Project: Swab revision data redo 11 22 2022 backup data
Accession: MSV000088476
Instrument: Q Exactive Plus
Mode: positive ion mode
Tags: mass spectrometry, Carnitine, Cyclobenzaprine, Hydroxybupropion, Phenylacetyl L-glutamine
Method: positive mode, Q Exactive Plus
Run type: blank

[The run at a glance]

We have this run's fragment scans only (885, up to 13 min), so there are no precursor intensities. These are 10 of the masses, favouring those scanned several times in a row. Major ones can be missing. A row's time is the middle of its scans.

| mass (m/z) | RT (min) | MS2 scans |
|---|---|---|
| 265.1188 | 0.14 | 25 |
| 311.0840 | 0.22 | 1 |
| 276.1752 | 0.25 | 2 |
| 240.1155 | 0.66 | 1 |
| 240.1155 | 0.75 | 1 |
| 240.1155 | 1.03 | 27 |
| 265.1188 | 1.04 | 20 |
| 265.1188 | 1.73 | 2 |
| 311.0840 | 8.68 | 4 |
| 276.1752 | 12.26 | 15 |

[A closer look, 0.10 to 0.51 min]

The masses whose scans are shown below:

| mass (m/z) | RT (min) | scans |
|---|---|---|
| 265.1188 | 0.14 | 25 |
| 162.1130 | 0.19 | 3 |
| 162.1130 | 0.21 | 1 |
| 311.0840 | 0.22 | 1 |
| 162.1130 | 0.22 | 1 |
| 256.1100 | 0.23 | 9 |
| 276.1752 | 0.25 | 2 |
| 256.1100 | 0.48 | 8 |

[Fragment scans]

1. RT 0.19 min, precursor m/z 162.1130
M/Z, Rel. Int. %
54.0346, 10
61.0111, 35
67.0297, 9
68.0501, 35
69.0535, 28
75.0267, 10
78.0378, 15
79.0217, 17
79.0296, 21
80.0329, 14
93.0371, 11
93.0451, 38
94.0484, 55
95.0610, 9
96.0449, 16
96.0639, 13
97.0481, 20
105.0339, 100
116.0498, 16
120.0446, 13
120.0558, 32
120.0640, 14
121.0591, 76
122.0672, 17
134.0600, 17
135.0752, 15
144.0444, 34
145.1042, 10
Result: Tentative composition C7H16NO3+. Some main peaks are unassigned, so the spectrum may be mixed.

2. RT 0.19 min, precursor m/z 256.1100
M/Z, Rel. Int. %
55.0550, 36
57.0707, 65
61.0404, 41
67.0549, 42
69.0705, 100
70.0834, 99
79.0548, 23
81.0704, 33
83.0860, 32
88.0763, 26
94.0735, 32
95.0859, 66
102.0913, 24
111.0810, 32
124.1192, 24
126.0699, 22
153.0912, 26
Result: Likely inorganic or metal-containing ion. A better scan would help confirm this.

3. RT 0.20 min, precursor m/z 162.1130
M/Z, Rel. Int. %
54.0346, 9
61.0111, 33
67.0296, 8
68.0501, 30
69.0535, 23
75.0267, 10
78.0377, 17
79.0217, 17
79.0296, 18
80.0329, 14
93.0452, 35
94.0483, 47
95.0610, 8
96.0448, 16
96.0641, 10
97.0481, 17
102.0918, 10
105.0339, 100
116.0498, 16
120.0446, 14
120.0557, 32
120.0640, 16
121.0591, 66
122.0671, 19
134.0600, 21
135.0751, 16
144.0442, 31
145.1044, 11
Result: Tentative composition C7H16NO3+. Some main peaks are unassigned, so the spectrum may be mixed.

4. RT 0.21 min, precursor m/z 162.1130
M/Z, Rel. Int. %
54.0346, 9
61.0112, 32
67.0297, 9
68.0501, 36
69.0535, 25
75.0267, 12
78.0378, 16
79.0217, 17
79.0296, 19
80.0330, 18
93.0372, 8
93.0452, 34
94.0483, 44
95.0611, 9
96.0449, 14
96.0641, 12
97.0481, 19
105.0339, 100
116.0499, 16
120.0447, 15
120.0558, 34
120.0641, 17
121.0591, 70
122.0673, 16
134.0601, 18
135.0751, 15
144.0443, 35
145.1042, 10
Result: Tentative composition C7H16NO3+. Some main peaks are unassigned, so the spectrum may be mixed.

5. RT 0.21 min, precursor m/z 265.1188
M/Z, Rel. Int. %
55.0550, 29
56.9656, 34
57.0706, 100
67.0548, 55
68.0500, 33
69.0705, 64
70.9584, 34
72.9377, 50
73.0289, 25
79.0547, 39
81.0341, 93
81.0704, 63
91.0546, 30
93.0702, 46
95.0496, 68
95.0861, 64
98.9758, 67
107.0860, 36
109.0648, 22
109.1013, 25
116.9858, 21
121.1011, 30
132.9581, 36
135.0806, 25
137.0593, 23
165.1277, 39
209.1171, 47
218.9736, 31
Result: Composition C13H17N2O4+; not identified further. A better scan would help confirm this.
Peak assignments:
  55.0550 C4H7+
  57.0706 C4H9+
  67.0548 C5H7+
  68.0500 C4H6N+
  69.0705 C5H9+
  73.0289 C3H5O2+
  79.0547 C6H7+
  81.0341 C5H5O+
  81.0704 C6H9+
  91.0546 C7H7+
  93.0702 C7H9+
  95.0496 C6H7O+
  95.0861 C7H11+
  107.0860 C8H11+
  109.0648 C7H9O+
  109.1013 C8H13+
  121.1011 C9H13+
  135.0806 C9H11O+
  137.0593 C8H9O2+
  165.1277 C11H17O+ (C2N2O3 lost)
  209.1171 C12H17O3+ (CN2O lost)

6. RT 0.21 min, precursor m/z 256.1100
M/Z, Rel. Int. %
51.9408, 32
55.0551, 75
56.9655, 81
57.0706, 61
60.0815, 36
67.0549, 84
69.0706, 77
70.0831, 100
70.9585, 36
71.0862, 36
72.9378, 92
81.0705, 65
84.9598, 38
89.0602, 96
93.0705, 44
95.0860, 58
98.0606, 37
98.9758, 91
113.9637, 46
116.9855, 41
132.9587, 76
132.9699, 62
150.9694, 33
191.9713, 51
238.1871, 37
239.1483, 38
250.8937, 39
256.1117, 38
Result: Likely inorganic or metal-containing ion. A better scan would help confirm this.

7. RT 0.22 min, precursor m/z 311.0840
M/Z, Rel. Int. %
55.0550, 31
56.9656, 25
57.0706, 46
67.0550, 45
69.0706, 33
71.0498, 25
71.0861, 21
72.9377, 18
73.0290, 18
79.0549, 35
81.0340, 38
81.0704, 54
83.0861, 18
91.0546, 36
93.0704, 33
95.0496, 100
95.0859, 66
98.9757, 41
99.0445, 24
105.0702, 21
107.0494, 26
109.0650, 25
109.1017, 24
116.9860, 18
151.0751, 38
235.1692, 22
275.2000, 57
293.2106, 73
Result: By mass alone: 109.1017 C8H13+, 105.0702 C8H9+, 95.0859 C7H11+, 93.0704 C7H9+, 91.0546 C7H7+, 83.0861 C6H11+, 81.0704 C6H9+, 79.0549 C6H7+, 73.0290 C3H5O2+, 71.0861 C5H11+, 71.0498 C4H7O+, 69.0706 C5H9+, 67.0550 C5H7+, 57.0706 C4H9+, 55.0550 C4H7+. Commonly read as 91.0546 (benzyl or tropylium), though other structures fit. Formula: undetermined. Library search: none.

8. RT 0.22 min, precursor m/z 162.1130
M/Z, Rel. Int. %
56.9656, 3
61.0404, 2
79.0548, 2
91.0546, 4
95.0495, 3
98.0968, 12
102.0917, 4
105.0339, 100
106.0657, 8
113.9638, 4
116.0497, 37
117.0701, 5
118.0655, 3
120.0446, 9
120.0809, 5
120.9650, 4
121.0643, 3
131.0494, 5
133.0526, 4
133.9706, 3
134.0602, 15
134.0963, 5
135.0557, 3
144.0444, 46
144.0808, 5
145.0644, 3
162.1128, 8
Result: Composition C7H16NO3+; not identified further. A better scan would help confirm this.

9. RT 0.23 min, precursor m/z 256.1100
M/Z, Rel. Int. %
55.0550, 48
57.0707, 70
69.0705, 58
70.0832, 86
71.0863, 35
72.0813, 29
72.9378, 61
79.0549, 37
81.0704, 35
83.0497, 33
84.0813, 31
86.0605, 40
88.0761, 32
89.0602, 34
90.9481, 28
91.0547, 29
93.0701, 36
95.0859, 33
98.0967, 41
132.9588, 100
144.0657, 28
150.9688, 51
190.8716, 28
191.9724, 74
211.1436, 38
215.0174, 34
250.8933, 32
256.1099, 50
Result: Likely inorganic or metal-containing ion. A better scan would help confirm this.

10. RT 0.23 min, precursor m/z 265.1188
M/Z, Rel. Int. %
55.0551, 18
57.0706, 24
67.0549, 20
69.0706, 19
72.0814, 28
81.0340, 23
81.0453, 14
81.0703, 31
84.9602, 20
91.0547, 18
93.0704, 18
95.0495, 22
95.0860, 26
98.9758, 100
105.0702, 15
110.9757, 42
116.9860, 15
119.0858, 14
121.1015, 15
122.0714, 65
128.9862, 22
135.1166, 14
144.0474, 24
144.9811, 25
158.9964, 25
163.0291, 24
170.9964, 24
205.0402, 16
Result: Composition C13H17N2O4+; not identified further. A better scan would help confirm this.
Peak assignments:
  55.0551 C4H7+
  57.0706 C4H9+
  67.0549 C5H7+
  69.0706 C5H9+
  72.0814 C4H10N+
  81.0340 C5H5O+
  81.0453 C4H5N2+
  81.0703 C6H9+
  91.0547 C7H7+
  93.0704 C7H9+
  95.0495 C6H7O+
  95.0860 C7H11+
  105.0702 C8H9+
  119.0858 C9H11+
  121.1015 C9H13+
  135.1166 C10H15+

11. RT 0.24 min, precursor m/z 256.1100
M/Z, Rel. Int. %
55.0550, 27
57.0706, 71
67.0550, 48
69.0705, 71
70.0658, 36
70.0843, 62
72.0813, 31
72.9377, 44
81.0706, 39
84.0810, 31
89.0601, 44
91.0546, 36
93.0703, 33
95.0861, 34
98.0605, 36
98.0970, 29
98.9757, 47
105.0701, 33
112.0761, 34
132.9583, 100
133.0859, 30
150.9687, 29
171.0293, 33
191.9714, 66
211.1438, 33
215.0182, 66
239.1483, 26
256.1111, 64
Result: Likely inorganic or metal-containing ion. A better scan would help confirm this.

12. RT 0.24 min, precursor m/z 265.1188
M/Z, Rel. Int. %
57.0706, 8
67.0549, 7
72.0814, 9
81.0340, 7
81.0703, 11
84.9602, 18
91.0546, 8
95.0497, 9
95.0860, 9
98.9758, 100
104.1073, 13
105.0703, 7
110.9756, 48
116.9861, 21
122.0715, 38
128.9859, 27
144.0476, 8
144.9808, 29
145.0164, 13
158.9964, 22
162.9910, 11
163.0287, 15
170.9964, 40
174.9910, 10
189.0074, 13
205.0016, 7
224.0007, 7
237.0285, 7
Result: Reads as calcium adduct ion (CaC7H21N4O4+).

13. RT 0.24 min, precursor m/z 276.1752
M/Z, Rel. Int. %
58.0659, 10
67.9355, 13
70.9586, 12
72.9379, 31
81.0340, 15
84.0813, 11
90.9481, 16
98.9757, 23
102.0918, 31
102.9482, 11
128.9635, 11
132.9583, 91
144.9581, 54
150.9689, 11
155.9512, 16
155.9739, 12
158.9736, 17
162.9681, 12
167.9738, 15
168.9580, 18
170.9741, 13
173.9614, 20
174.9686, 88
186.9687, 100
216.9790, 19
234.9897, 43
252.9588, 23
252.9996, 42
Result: Likely inorganic or metal-containing ion.

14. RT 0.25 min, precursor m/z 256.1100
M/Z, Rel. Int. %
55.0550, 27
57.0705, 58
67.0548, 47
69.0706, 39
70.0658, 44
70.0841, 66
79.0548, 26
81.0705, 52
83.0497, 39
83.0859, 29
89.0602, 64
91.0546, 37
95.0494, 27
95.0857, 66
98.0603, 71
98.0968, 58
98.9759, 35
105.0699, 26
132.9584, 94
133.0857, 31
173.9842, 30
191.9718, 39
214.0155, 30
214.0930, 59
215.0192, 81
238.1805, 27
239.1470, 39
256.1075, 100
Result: Likely inorganic or metal-containing ion. A better scan would help confirm this.

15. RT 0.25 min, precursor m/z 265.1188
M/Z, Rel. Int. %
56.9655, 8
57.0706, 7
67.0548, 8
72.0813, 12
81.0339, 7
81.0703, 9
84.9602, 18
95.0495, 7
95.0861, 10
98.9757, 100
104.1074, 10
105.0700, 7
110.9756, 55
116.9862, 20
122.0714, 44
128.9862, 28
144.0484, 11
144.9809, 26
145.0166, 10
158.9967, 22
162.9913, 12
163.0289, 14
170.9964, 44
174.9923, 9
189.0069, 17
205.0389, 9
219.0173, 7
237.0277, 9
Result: Reads as calcium adduct ion (CaC7H21N4O4+).

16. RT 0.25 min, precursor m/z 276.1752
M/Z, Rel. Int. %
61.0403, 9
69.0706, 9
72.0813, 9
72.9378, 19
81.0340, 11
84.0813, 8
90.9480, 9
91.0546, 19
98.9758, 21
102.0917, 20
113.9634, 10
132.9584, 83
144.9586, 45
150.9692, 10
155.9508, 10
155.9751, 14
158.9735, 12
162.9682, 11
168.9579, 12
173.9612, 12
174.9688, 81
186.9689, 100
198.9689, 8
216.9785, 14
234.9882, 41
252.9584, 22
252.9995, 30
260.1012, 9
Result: Likely inorganic or metal-containing ion.

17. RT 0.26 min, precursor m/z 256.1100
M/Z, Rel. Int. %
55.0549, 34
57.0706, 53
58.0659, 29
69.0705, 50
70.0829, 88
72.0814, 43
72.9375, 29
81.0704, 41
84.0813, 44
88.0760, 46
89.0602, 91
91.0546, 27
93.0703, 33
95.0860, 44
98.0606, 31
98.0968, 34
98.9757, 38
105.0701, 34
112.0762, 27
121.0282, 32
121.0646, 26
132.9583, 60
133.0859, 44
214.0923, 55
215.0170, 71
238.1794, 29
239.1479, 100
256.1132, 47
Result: Likely inorganic or metal-containing ion. A better scan would help confirm this.

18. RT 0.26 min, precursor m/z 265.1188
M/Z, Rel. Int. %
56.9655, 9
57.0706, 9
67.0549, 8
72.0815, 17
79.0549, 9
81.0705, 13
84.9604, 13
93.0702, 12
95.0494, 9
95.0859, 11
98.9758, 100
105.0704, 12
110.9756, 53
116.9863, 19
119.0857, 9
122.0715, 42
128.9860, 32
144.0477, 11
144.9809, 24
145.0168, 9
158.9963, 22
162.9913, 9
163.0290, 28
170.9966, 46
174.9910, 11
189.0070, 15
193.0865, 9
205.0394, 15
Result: Composition C13H17N2O4+; not identified further. A better scan would help confirm this. Some main peaks are unassigned, so the spectrum may be mixed.

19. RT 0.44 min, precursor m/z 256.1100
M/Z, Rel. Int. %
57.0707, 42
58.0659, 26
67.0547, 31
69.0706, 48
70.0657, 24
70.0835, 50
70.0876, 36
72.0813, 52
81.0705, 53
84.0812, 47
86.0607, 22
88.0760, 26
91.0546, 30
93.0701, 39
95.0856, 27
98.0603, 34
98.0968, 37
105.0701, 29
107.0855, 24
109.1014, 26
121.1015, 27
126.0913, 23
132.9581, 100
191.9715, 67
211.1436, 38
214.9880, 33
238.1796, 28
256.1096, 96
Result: Likely inorganic or metal-containing ion. A better scan would help confirm this.

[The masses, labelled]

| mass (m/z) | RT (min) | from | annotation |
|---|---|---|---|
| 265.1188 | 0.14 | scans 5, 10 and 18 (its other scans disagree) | probably C13H17N2O4+ |
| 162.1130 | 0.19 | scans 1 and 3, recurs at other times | tentatively C7H16NO3+ (the spectrum may be mixed) (perhaps background, or a peak's tail) |
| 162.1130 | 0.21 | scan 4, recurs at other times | tentatively C7H16NO3+ (the spectrum may be mixed) (perhaps background, or a peak's tail) |
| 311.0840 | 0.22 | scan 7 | unknown |
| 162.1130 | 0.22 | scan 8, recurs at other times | probably C7H16NO3+ (perhaps background, or a peak's tail) |
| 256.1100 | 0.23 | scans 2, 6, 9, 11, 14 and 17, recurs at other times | probably an inorganic or metal-containing ion (perhaps background, or a peak's tail) |
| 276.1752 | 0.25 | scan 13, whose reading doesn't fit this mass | unknown |
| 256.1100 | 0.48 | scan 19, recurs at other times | probably an inorganic or metal-containing ion (perhaps background, or a peak's tail) |